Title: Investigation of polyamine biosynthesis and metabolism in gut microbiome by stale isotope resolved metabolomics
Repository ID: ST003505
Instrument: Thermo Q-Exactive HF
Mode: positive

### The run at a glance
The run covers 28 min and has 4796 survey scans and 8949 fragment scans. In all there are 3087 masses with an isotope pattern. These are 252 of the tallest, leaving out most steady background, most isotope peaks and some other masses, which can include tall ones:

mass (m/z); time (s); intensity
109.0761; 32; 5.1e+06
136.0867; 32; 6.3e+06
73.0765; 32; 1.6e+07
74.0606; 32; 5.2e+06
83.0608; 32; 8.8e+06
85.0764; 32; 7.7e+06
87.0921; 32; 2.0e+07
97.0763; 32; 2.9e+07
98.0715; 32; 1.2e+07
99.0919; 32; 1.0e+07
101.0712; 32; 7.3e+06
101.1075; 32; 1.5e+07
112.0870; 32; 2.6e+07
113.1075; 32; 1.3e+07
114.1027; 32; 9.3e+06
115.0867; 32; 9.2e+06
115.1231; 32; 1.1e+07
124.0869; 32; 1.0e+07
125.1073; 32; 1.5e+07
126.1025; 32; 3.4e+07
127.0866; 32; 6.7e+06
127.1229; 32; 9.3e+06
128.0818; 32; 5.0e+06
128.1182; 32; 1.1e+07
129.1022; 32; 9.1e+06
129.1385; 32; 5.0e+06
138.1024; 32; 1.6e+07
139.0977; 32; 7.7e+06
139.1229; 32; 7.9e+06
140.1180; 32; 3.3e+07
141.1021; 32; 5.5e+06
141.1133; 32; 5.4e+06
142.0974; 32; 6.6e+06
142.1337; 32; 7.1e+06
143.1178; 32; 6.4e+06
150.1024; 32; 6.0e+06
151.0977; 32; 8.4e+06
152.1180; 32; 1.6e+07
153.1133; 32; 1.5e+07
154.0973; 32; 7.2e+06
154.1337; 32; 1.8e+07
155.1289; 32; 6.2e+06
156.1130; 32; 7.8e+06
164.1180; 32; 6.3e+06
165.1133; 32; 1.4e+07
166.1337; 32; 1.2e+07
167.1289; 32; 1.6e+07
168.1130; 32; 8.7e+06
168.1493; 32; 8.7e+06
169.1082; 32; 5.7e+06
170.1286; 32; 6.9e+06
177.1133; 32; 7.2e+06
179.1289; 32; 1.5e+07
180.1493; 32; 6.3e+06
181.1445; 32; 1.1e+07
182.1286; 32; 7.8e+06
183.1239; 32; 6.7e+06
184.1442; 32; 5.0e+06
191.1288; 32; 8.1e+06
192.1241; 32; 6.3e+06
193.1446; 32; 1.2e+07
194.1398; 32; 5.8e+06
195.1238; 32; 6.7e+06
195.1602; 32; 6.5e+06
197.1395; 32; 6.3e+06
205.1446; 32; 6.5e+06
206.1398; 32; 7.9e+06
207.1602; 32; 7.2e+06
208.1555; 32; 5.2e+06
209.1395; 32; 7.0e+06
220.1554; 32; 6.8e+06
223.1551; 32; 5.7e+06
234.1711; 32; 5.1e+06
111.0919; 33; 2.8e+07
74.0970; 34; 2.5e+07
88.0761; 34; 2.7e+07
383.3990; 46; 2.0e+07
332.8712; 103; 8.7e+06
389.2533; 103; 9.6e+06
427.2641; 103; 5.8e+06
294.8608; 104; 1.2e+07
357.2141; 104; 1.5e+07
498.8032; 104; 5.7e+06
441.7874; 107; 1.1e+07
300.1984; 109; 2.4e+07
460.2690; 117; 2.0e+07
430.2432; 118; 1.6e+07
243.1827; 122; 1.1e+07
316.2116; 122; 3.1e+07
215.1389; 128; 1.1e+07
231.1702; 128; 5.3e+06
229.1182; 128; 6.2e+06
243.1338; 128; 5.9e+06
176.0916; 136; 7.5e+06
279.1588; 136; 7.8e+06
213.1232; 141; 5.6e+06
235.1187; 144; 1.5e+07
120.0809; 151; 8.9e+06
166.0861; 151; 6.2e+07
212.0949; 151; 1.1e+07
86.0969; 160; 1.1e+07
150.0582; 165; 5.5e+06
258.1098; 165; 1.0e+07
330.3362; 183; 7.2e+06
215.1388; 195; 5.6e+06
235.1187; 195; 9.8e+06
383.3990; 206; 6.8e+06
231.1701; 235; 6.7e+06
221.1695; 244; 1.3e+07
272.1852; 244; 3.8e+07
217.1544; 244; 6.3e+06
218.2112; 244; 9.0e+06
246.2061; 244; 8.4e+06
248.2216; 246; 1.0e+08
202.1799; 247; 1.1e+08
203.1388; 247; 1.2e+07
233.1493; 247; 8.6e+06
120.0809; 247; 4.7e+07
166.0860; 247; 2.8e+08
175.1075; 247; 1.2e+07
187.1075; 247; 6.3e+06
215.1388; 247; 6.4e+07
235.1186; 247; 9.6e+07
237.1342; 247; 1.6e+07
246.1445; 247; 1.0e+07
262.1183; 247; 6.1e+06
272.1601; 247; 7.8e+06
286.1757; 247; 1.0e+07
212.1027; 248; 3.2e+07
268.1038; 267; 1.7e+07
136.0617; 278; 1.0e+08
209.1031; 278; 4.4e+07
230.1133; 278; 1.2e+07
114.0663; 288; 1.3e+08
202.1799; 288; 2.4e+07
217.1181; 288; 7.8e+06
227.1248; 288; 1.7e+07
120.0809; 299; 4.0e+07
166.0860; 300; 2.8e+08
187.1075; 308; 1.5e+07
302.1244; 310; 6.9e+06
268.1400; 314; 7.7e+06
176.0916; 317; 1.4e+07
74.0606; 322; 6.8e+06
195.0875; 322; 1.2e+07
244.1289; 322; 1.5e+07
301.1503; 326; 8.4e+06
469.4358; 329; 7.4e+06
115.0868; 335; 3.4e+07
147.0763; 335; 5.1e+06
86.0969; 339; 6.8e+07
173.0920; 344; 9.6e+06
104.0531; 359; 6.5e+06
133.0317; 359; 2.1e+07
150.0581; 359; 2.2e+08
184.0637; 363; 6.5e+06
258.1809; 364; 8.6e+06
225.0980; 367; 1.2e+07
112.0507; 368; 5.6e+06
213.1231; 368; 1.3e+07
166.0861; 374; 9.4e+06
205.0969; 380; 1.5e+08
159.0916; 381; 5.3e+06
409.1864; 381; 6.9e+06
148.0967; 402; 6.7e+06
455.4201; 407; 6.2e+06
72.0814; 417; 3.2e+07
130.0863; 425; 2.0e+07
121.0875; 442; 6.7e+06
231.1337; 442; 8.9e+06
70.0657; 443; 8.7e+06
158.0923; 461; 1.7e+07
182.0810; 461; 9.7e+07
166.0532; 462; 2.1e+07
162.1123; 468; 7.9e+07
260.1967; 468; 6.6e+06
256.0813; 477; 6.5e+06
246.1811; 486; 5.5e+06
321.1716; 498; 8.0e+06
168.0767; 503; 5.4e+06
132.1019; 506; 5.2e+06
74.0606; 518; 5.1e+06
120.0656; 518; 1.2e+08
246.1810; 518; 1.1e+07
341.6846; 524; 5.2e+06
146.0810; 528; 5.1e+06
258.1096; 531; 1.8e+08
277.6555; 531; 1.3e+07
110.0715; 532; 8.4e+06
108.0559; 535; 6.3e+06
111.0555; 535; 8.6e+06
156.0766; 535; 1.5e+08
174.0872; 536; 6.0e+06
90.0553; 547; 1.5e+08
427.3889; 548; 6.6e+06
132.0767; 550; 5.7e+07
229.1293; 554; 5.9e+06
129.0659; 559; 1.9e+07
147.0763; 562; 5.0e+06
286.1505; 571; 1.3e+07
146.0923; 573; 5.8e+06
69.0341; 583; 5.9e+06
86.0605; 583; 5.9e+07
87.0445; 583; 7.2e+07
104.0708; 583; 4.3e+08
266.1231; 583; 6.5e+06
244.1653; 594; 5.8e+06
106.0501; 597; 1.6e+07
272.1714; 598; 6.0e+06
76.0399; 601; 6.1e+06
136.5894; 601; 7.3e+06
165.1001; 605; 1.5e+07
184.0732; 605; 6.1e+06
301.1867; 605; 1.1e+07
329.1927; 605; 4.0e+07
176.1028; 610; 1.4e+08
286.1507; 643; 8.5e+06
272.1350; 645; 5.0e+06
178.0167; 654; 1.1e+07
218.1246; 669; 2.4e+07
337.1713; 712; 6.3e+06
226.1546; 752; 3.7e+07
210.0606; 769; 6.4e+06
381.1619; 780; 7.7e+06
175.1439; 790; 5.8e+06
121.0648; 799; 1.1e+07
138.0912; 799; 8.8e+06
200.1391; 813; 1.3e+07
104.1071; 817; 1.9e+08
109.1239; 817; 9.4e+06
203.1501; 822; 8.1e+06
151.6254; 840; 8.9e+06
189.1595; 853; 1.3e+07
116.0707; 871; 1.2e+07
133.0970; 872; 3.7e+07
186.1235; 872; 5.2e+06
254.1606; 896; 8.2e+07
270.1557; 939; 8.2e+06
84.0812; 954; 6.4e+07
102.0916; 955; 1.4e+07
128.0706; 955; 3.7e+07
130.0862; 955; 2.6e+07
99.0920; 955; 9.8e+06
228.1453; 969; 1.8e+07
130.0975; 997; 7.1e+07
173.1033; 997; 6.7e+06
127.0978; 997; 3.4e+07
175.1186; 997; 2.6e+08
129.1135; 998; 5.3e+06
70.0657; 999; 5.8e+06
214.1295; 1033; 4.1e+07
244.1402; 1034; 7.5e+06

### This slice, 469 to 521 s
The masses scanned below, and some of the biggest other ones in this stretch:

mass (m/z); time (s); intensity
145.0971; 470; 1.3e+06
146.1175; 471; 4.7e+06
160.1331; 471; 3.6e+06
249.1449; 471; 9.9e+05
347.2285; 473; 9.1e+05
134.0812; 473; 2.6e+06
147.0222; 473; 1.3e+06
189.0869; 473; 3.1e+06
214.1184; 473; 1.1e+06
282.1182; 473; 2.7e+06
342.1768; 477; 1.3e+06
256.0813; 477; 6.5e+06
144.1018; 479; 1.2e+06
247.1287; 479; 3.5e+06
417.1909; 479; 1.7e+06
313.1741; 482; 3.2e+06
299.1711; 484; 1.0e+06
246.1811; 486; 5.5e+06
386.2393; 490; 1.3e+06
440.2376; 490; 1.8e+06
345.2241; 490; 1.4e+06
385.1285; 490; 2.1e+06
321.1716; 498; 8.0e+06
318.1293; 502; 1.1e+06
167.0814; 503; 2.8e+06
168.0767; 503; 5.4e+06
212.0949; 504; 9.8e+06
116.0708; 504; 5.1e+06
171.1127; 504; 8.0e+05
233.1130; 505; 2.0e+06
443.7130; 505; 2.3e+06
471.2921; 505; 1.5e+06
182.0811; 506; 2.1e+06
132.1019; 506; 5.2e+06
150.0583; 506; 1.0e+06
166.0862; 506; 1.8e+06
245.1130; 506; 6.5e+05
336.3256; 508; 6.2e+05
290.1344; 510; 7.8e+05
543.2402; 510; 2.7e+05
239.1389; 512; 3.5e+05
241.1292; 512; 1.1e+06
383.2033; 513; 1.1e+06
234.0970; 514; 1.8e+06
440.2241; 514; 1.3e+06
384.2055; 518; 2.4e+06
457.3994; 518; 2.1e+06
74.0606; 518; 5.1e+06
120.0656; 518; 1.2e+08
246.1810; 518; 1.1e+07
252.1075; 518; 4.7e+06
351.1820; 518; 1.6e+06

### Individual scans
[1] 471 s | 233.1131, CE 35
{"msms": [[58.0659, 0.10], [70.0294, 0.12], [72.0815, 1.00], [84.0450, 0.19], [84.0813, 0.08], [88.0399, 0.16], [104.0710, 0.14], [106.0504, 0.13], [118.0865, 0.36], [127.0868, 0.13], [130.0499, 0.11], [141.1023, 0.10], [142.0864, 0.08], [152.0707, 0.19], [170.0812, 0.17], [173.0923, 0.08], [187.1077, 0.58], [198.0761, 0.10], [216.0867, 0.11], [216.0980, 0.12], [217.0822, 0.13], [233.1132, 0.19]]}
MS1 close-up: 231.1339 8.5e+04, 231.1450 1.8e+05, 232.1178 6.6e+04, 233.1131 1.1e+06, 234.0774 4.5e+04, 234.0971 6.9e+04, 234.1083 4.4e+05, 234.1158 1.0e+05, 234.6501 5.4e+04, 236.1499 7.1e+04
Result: C9H17N2O5+; most likely C9H16N2O5 as [M+H]+. No structure assigned. Class: Carboxylic acids and derivatives.
Peaks:
  58.0659 C3H8N+
  70.0294 C3H4NO+
  72.0815 C4H10N+
  84.0450 C4H6NO+
  84.0813 C5H10N+
  88.0399 C3H6NO2+
  104.0710 C4H10NO2+
  106.0504 C3H8NO3+
  118.0865 C5H12NO2+
  127.0868 C6H11N2O+
  130.0499 C5H8NO3+
  141.1023 C7H13N2O+ (C2H4O4 lost)
  142.0864 C7H12NO2+ (C2H5NO3 lost)
  152.0707 C8H10NO2+
  170.0812 C8H12NO3+ (CH5NO2 lost)
  173.0923 C7H13N2O3+ (C2H4O2 lost)
  187.1077 C8H15N2O3+ (CH2O2 lost)
  198.0761 C9H12NO4+ (H2O + NH3 lost)
  216.0867 C9H14NO5+ (NH3 lost)
  217.0822 C8H13N2O5+ (CH4 lost)
  233.1132 precursor

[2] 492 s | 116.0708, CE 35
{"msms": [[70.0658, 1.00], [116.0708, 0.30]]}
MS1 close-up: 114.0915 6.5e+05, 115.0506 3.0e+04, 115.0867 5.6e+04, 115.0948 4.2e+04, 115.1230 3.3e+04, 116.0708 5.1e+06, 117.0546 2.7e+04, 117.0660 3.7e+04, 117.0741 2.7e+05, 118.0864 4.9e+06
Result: The ion is C5H10NO2+. Class: Carboxylic acids and derivatives.
Peaks:
  70.0658 C4H8N+ (CH2O2 lost)
  116.0708 precursor
Ranked candidates for C5H9NO2 [M+H]+:
  0.18 Proline, O=C(O)C1CCCN1
  0.82 not listed

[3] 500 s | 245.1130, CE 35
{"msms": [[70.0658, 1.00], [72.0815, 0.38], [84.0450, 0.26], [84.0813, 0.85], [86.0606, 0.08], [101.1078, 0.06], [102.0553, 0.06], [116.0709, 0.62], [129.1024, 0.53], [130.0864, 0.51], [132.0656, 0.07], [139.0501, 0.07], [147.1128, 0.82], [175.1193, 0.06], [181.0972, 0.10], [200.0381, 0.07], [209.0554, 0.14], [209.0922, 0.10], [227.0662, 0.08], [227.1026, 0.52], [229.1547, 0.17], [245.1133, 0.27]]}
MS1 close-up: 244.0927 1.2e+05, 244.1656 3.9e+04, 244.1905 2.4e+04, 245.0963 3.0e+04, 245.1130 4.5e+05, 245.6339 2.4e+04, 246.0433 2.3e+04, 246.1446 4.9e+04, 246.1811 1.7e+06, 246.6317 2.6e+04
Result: C10H17N2O5+; most likely C10H16N2O5 as [M+H]+. No structure assigned. Class: Carboxylic acids and derivatives.
Peaks:
  70.0658 C4H8N+
  72.0815 C4H10N+
  84.0450 C4H6NO+
  84.0813 C5H10N+
  86.0606 C4H8NO+
  101.1078 C5H13N2+
  102.0553 C4H8NO2+
  116.0709 C5H10NO2+
  129.1024 C6H13N2O+
  130.0864 C6H12NO2+
  132.0656 C5H10NO3+
  139.0501 C6H7N2O2+
  147.1128 C6H15N2O2+ (C4H2O3 lost)
  181.0972 C9H13N2O2+ (CH2O2 + H2O lost)
  209.0922 C10H13N2O3+ (2 H2O lost)
  227.1026 C10H15N2O4+ (H2O lost)
  245.1133 precursor
Ranked candidates for C10H16N2O5 [M+H]+:
  0.06 Prolylglutamic acid, O=C(O)CCC(NC(=O)C1CCCN1)C(=O)O
  0.04 6-amino-2-[[(Z)-3-carboxyprop-2-enoyl]amino]hexanoic acid, NCCCCC(NC(=O)C=CC(=O)O)C(=O)O
  0.90 not listed

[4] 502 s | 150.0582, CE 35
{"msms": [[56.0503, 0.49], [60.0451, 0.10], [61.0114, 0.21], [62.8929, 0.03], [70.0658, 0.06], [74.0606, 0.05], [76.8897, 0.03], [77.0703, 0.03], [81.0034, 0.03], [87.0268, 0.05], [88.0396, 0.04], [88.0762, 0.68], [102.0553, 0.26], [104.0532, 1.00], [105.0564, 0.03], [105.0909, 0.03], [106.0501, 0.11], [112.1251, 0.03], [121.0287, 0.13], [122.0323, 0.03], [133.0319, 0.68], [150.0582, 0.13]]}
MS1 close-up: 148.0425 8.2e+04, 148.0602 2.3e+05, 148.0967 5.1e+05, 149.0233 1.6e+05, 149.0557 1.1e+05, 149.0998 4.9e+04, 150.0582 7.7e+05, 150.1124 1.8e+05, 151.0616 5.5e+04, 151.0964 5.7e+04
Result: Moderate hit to Methionine, CSCCC(N)C(=O)O; C5H11NO2S as [M+H]+. The formula is firmer than the structure. Compound class: Organic acids and derivatives > Carboxylic acids and derivatives.
Peaks:
  56.0503 C3H6N+ (C2H6O2S lost)
  61.0114 C2H5S+ (C3H7NO2 lost)
  74.0606 C3H8NO+ (C2H4OS lost)
  87.0268 C4H7S+ (CH5NO2 lost)
  102.0553 C4H8NO2+ (CH4S lost)
  104.0532 C4H10NS+ (CH2O2 lost)
  133.0319 C5H9O2S+ (NH3 lost)
  150.0582 precursor

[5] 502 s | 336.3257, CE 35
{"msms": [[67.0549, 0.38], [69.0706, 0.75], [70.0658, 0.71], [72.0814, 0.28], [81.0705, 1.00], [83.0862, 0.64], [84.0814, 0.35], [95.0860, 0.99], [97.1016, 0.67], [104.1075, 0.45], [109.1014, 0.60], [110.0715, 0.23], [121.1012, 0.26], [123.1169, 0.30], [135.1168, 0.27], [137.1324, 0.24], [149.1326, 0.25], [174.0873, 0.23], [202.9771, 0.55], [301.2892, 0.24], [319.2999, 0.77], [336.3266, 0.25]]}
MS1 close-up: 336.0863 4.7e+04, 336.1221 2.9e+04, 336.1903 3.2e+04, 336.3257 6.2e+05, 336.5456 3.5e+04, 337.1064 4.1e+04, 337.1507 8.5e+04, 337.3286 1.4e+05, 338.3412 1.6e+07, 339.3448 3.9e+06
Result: Tentative composition C22H42NO+.
Peaks:
  67.0549 C5H7+
  69.0706 C5H9+
  70.0658 C4H8N+
  72.0814 C4H10N+
  81.0705 C6H9+
  83.0862 C6H11+
  84.0814 C5H10N+
  95.0860 C7H11+
  97.1016 C7H13+
  104.1075 C5H14NO+
  109.1014 C8H13+
  121.1012 C9H13+
  123.1169 C9H15+
  135.1168 C10H15+
  137.1324 C10H17+
  149.1326 C11H17+
  301.2892 C22H37+ (H2O + NH3 lost)
  319.2999 C22H39O+ (NH3 lost)
  336.3266 precursor

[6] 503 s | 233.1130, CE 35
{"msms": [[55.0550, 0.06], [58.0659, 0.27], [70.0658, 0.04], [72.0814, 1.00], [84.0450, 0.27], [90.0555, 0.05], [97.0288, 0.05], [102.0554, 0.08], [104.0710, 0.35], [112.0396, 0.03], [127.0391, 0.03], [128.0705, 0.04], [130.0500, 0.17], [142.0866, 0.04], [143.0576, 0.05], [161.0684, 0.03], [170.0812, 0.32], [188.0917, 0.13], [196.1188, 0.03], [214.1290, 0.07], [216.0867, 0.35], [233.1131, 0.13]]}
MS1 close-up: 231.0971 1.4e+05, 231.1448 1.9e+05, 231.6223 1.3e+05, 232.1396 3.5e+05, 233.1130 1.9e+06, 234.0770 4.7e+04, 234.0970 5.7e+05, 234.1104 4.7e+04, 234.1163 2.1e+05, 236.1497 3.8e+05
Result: The ion is C9H17N2O5+. Class: Carboxylic acids and derivatives.
Peaks:
  55.0550 C4H7+
  58.0659 C3H8N+
  72.0814 C4H10N+
  84.0450 C4H6NO+
  90.0555 C3H8NO2+
  97.0288 C5H5O2+
  102.0554 C4H8NO2+
  104.0710 C4H10NO2+
  128.0705 C6H10NO2+
  130.0500 C5H8NO3+
  142.0866 C7H12NO2+ (C2H5NO3 lost)
  170.0812 C8H12NO3+ (CH5NO2 lost)
  188.0917 C8H14NO4+ (CH3NO lost)
  216.0867 C9H14NO5+ (NH3 lost)
  233.1131 precursor

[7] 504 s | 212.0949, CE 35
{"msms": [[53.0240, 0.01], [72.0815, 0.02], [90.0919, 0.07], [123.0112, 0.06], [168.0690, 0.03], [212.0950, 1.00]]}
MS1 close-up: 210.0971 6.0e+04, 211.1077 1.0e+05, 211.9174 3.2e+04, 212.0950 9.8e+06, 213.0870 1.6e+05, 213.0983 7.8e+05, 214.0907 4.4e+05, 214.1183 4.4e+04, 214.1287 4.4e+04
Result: The ion is C7H18NO4S+. Class: Organic sulfonic acids and derivatives.
Peaks:
  72.0815 C4H10N+
  90.0919 C4H12NO+
  123.0112 C3H7O3S+ (C4H11NO lost)
  168.0690 C5H14NO3S+ (C2H4O lost)
  212.0950 precursor

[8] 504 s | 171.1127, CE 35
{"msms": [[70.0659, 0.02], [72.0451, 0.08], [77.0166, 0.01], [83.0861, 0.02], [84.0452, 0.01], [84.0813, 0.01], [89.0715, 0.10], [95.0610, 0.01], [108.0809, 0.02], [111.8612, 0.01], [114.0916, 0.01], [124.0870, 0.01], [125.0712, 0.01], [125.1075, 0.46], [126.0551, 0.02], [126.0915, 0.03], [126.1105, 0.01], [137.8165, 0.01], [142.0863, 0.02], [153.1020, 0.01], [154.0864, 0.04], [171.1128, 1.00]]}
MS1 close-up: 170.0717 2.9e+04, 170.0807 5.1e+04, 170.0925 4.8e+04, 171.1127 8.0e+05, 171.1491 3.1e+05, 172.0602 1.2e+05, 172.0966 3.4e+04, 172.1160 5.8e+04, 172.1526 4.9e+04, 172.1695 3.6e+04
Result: The ion is C8H15N2O2+.
Peaks:
  72.0451 C3H6NO+ (C5H9NO lost)
  83.0861 C6H11+ (C2H4N2O2 lost)
  89.0715 C3H9N2O+ (C5H6O lost)
  125.1075 C7H13N2+ (CH2O2 lost)
  126.0551 C6H8NO2+ (C2H7N lost)
  126.0915 C7H12NO+ (CH3NO lost)
  142.0863 C7H12NO2+ (CH3N lost)
  154.0864 C8H12NO2+ (NH3 lost)
  171.1128 precursor

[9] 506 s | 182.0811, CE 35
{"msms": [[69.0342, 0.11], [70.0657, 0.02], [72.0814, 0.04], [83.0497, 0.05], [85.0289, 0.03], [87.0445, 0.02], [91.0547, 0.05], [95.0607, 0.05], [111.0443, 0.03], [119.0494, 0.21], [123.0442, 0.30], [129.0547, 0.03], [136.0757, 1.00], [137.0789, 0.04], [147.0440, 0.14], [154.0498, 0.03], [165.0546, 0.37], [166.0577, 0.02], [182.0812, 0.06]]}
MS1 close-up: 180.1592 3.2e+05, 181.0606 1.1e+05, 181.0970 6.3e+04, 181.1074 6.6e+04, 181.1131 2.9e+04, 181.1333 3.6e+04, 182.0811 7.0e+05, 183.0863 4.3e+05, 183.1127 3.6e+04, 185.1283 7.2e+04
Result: C9H11NO3, seen as [M+H]+. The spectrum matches Tyrosine, NC(Cc1ccc(O)cc1)C(=O)O (MSI level 2). Class: Organic acids and derivatives / Carboxylic acids and derivatives.
Peaks:
  91.0547 C7H7+ (C2H5NO3 lost)
  119.0494 C8H7O+ (CH5NO2 lost)
  123.0442 C7H7O2+ (C2H5NO lost)
  136.0757 C8H10NO+ (CH2O2 lost)
  147.0440 C9H7O2+ (H2O + NH3 lost)
  165.0546 C9H9O3+ (NH3 lost)
  182.0812 precursor

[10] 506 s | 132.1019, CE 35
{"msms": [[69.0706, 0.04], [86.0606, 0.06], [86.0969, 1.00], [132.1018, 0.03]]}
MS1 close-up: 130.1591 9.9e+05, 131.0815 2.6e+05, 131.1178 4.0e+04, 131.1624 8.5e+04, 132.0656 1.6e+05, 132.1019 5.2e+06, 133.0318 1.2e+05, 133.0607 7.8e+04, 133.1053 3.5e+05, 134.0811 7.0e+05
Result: C6H14NO2+; most likely C6H13NO2 as [M+H]+. No structure assigned. Class: Carboxylic acids and derivatives.
Peaks:
  69.0706 C5H9+ (CH5NO2 lost)
  86.0606 C4H8NO+ (C2H6O lost)
  86.0969 C5H12N+ (CH2O2 lost)
  132.1018 precursor
Ranked candidates for C6H13NO2 [M+H]+:
  0.30 Leucine, CC(C)CC(N)C(=O)O
  0.06 Isoleucine, CCC(C)C(N)C(=O)O
  0.64 not listed

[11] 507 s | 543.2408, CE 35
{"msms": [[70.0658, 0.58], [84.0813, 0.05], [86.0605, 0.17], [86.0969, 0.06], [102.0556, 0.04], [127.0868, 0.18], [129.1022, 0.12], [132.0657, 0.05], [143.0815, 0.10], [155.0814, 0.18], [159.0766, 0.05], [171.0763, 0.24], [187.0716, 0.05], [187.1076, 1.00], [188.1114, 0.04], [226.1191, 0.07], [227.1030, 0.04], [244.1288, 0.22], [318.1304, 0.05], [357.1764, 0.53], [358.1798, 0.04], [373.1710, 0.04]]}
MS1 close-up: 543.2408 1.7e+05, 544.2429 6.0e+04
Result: C22H35N6O10+; most likely C22H34N6O10 as [M+H]+. No structure assigned.
Peaks:
  70.0658 C4H8N+
  84.0813 C5H10N+
  86.0605 C4H8NO+
  86.0969 C5H12N+
  127.0868 C6H11N2O+
  129.1022 C6H13N2O+
  132.0657 C5H10NO3+
  143.0815 C6H11N2O2+
  155.0814 C7H11N2O2+
  159.0766 C6H11N2O3+
  171.0763 C7H11N2O3+
  187.0716 C7H11N2O4+
  187.1076 C8H15N2O3+
  226.1191 C10H16N3O3+
  244.1288 C8H16N6O3+•
  318.1304 C12H20N3O7+
Ranked candidates for C22H34N6O10 [M+H]+:
  0.19 CC(NC(=O)C1CCCN1C(=O)CNC(=O)C1CC(O)CN1C(=O)C(CCC(=O)O)NC(=O)CN)C(=O)O (in silico)
  0.81 not listed

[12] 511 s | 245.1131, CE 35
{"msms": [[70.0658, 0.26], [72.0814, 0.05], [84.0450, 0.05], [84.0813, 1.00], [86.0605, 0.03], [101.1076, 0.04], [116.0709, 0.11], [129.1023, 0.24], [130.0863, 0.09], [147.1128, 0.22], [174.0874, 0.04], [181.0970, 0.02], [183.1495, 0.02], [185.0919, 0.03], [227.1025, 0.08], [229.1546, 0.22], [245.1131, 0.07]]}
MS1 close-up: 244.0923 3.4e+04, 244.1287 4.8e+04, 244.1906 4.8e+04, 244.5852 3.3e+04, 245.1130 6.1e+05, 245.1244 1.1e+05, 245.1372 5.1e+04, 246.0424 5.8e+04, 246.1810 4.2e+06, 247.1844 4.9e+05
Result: The ion is C10H17N2O5+. Class: Carboxylic acids and derivatives.
Peaks:
  70.0658 C4H8N+
  72.0814 C4H10N+
  84.0450 C4H6NO+
  84.0813 C5H10N+
  116.0709 C5H10NO2+
  129.1023 C6H13N2O+
  130.0863 C6H12NO2+
  147.1128 C6H15N2O2+ (C4H2O3 lost)
  227.1025 C10H15N2O4+ (H2O lost)
  245.1131 precursor

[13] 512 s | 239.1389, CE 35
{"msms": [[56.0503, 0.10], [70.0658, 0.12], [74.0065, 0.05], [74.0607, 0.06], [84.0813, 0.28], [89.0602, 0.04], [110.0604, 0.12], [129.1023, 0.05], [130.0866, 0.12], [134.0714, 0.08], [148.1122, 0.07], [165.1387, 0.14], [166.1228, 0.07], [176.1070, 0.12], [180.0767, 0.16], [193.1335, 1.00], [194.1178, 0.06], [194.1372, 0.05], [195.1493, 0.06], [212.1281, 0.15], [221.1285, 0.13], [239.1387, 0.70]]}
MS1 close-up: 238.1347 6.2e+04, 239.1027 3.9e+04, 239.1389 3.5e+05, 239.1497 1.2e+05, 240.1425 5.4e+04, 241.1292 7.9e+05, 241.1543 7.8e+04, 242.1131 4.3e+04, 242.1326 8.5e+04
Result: The ion is C12H19N2O3+. Class: Carboxylic acids and derivatives.
Peaks:
  56.0503 C3H6N+
  70.0658 C4H8N+
  74.0607 C3H8NO+
  84.0813 C5H10N+
  110.0604 C6H8NO+
  129.1023 C6H13N2O+
  130.0866 C6H12NO2+
  148.1122 C10H14N+ (C2H5NO3 lost)
  165.1387 C10H17N2+ (C2H2O3 lost)
  166.1228 C10H16NO+ (C2H3NO2 lost)
  176.1070 C11H14NO+ (CH5NO2 lost)
  193.1335 C11H17N2O+ (CH2O2 lost)
  194.1178 C11H16NO2+ (CH3NO lost)
  195.1493 C11H19N2O+ (CO2 lost)
  212.1281 C11H18NO3+ (HCN lost)
  221.1285 C12H17N2O2+ (H2O lost)
  239.1387 precursor

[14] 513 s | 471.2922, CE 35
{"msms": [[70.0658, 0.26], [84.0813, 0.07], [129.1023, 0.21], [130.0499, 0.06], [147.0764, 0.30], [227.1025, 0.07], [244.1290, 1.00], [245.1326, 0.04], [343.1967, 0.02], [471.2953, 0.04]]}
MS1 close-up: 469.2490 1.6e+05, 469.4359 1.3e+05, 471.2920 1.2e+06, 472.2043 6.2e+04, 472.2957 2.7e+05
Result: The ion is C21H39N6O6+. Class: Carboxylic acids and derivatives.
Peaks:
  70.0658 C4H8N+
  84.0813 C5H10N+
  129.1023 C6H13N2O+
  130.0499 C5H8NO3+
  147.0764 C5H11N2O3+
  227.1025 C10H15N2O4+
  244.1290 C10H18N3O4+
  471.2953 precursor

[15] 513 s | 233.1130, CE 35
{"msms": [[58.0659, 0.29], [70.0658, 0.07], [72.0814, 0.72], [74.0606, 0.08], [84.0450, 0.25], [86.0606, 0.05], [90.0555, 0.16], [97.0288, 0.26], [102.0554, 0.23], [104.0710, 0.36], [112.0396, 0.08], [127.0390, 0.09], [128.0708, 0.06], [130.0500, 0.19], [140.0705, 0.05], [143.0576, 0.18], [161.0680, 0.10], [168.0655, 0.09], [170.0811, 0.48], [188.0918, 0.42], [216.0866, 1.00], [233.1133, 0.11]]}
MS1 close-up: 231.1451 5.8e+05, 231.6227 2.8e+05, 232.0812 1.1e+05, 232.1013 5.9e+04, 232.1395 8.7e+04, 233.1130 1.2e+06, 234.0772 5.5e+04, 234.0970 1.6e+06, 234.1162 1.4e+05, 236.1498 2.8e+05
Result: The ion is C9H17N2O5+. Class: Carboxylic acids and derivatives.
Peaks:
  58.0659 C3H8N+
  70.0658 C4H8N+
  72.0814 C4H10N+
  74.0606 C3H8NO+
  84.0450 C4H6NO+
  86.0606 C4H8NO+
  90.0555 C3H8NO2+
  97.0288 C5H5O2+
  102.0554 C4H8NO2+
  104.0710 C4H10NO2+
  112.0396 C5H6NO2+
  127.0390 C6H7O3+
  128.0708 C6H10NO2+
  130.0500 C5H8NO3+
  140.0705 C7H10NO2+ (C2H7NO3 lost)
  168.0655 C8H10NO3+
  170.0811 C8H12NO3+ (CH5NO2 lost)
  188.0918 C8H14NO4+ (CH3NO lost)
  216.0866 C9H14NO5+ (NH3 lost)
  233.1133 precursor

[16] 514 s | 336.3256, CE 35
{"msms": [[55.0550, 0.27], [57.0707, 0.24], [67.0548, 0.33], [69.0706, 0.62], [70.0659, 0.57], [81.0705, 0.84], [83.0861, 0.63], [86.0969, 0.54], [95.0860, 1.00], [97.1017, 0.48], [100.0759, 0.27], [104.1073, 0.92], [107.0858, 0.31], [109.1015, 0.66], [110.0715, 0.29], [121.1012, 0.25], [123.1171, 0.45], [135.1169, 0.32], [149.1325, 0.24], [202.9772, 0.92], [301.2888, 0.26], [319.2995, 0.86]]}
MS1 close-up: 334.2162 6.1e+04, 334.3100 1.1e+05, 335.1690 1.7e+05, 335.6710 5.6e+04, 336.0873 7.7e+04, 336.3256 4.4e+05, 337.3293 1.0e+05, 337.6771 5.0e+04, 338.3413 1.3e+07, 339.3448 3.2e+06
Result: Tentative composition C22H42NO+. This scan alone may not settle the call.
Peaks:
  55.0550 C4H7+
  57.0707 C4H9+
  67.0548 C5H7+
  69.0706 C5H9+
  70.0659 C4H8N+
  81.0705 C6H9+
  83.0861 C6H11+
  86.0969 C5H12N+
  95.0860 C7H11+
  97.1017 C7H13+
  100.0759 C5H10NO+
  104.1073 C5H14NO+
  107.0858 C8H11+
  109.1015 C8H13+
  121.1012 C9H13+
  123.1171 C9H15+
  135.1169 C10H15+
  149.1325 C11H17+
  301.2888 C22H37+ (H2O + NH3 lost)
  319.2995 C22H39O+ (NH3 lost)

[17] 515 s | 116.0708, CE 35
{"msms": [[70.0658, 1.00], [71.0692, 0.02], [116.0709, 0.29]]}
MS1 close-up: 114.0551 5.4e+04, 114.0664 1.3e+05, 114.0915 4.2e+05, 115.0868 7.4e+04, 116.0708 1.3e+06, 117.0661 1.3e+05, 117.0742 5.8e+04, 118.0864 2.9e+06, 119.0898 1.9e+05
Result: The ion is C5H10NO2+. Class: Carboxylic acids and derivatives. Possibly formed in the source.
Peaks:
  70.0658 C4H8N+ (CH2O2 lost)
  116.0709 precursor

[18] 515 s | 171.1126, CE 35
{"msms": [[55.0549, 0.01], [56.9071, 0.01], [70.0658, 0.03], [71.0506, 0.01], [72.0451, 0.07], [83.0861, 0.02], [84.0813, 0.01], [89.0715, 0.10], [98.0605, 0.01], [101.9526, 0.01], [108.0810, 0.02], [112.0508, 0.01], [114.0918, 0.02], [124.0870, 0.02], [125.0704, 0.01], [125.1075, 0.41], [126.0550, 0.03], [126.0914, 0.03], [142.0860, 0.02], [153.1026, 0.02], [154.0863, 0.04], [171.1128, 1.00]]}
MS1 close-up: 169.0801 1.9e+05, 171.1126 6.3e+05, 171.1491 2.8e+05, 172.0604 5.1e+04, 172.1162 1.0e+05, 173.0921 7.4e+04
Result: The ion is C8H15N2O2+.
Peaks:
  70.0658 C4H8N+
  72.0451 C3H6NO+ (C5H9NO lost)
  89.0715 C3H9N2O+ (C5H6O lost)
  108.0810 C7H10N+ (CH5NO2 lost)
  114.0918 C6H12NO+ (C2H3NO lost)
  125.1075 C7H13N2+ (CH2O2 lost)
  126.0550 C6H8NO2+ (C2H7N lost)
  126.0914 C7H12NO+ (CH3NO lost)
  142.0860 C7H12NO2+ (CH3N lost)
  153.1026 C8H13N2O+ (H2O lost)
  154.0863 C8H12NO2+ (NH3 lost)
  171.1128 precursor

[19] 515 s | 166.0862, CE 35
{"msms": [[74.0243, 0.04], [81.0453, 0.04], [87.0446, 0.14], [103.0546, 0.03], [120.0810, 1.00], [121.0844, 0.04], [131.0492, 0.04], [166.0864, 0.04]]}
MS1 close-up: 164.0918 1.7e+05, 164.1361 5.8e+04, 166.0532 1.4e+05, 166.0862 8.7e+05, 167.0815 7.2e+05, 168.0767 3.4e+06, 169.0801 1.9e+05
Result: C9H11NO2, seen as [M+H]+. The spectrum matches Phenylalanine, NC(Cc1ccccc1)C(=O)O (MSI level 2). (Organic acids and derivatives > Carboxylic acids and derivatives).
Peaks:
  103.0546 C8H7+ (CH5NO2 lost)
  120.0810 C8H10N+ (CH2O2 lost)
  131.0492 C9H7O+ (H2O + NH3 lost)
  166.0864 precursor

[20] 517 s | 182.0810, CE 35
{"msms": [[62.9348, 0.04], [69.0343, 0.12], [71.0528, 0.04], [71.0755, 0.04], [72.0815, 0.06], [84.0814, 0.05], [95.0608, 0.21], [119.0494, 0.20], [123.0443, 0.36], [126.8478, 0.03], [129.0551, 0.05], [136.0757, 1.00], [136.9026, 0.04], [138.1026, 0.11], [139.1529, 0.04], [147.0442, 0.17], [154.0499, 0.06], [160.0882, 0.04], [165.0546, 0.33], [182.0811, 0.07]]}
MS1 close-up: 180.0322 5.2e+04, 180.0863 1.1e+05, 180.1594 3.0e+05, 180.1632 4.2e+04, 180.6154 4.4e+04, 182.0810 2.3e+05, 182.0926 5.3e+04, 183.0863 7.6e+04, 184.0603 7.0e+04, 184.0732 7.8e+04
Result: Level 3: C9H11NO3 | [M+H]+ | Tyrosine or isomer | NC(Cc1ccc(O)cc1)C(=O)O. (Organic acids and derivatives > Carboxylic acids and derivatives).
Peaks:
  119.0494 C8H7O+ (CH5NO2 lost)
  123.0443 C7H7O2+ (C2H5NO lost)
  136.0757 C8H10NO+ (CH2O2 lost)
  147.0442 C9H7O2+ (H2O + NH3 lost)
  165.0546 C9H9O3+ (NH3 lost)
  182.0811 precursor

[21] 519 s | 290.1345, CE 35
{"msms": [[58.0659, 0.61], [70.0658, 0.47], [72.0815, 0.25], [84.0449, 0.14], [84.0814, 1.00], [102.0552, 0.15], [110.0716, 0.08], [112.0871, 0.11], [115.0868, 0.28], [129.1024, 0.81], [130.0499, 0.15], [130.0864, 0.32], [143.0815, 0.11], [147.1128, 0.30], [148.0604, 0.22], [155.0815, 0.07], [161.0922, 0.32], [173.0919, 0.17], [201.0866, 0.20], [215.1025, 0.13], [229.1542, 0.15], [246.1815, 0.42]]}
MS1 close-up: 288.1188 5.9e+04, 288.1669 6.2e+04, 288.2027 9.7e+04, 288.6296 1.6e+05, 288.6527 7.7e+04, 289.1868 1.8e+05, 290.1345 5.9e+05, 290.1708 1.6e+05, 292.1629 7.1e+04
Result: C11H20N3O6+; most likely C11H19N3O6 as [M+H]+. No structure assigned.
Peaks:
  58.0659 C3H8N+
  70.0658 C4H8N+
  72.0815 C4H10N+
  84.0449 C4H6NO+
  84.0814 C5H10N+
  102.0552 C4H8NO2+
  110.0716 C5H8N3+
  112.0871 C5H10N3+
  115.0868 C5H11N2O+
  129.1024 C6H13N2O+
  130.0499 C5H8NO3+
  130.0864 C6H12NO2+
  143.0815 C6H11N2O2+
  147.1128 C6H15N2O2+
  148.0604 C5H10NO4+
  155.0815 C7H11N2O2+
  161.0922 C6H13N2O3+
  173.0919 C7H13N2O3+
  201.0866 C8H13N2O4+ (C3H7NO2 lost)
  215.1025 C9H15N2O4+ (C2H5NO2 lost)
Ranked candidates for C11H19N3O6 [M+H]+:
  0.15 Ala-Ala-Glu, CC(N)C(=O)NC(C)C(=O)NC(CCC(=O)O)C(=O)O
  0.85 not listed

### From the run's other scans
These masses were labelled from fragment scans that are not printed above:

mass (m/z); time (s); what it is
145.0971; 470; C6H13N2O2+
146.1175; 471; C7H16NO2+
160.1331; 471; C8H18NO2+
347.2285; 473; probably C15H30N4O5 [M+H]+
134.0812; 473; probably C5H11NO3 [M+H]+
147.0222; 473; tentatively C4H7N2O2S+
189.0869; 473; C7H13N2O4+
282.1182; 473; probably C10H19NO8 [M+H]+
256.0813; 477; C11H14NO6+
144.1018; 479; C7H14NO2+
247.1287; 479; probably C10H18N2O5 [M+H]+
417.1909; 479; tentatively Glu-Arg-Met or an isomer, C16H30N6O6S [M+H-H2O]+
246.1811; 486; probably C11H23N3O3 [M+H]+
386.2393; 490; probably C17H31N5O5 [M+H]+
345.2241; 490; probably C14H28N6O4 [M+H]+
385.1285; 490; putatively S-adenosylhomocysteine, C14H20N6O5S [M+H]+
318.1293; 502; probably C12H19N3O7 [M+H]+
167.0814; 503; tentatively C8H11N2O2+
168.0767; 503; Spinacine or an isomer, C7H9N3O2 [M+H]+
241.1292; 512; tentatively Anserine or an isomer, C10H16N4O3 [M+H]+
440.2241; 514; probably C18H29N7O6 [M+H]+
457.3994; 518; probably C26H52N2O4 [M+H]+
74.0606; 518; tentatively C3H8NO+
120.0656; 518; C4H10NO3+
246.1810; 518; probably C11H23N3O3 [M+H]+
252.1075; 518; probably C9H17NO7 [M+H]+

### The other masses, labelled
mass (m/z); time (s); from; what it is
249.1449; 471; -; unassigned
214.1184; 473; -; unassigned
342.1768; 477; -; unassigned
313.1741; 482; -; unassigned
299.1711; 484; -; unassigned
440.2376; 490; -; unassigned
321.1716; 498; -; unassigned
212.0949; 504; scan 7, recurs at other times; C7H18NO4S+ (perhaps background, or a peak's tail)
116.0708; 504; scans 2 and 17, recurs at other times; C5H10NO2+ (perhaps background, or a peak's tail)
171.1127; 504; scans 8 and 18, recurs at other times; C8H15N2O2+ (perhaps background, or a peak's tail)
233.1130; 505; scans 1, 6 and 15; probably C9H16N2O5 [M+H]+
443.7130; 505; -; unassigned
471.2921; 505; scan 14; C21H39N6O6+
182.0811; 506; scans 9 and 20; putatively Tyrosine, C9H11NO3 [M+H]+
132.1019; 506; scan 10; probably C6H13NO2 [M+H]+
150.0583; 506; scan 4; tentatively Methionine or an isomer, C5H11NO2S [M+H]+
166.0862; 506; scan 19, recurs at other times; putatively Phenylalanine, C9H11NO2 [M+H]+ (perhaps background, or a peak's tail)
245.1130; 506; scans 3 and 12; probably C10H16N2O5 [M+H]+
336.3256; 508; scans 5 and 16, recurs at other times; tentatively C22H42NO+ (perhaps background, or a peak's tail)
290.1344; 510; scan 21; probably C11H19N3O6 [M+H]+
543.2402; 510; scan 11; probably C22H34N6O10 [M+H]+
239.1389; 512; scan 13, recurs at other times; C12H19N2O3+ (perhaps background, or a peak's tail)
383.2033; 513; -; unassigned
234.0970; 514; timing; probably [M+H-H2O]+ of the molecule that gives 252.1075 (C9H17NO7)
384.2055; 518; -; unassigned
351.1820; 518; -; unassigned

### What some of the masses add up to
- At 518 s, 2 masses probably come from one molecule, C9H17NO7: 252.1075 [M+H]+ and 234.0970 [M+H-H2O]+.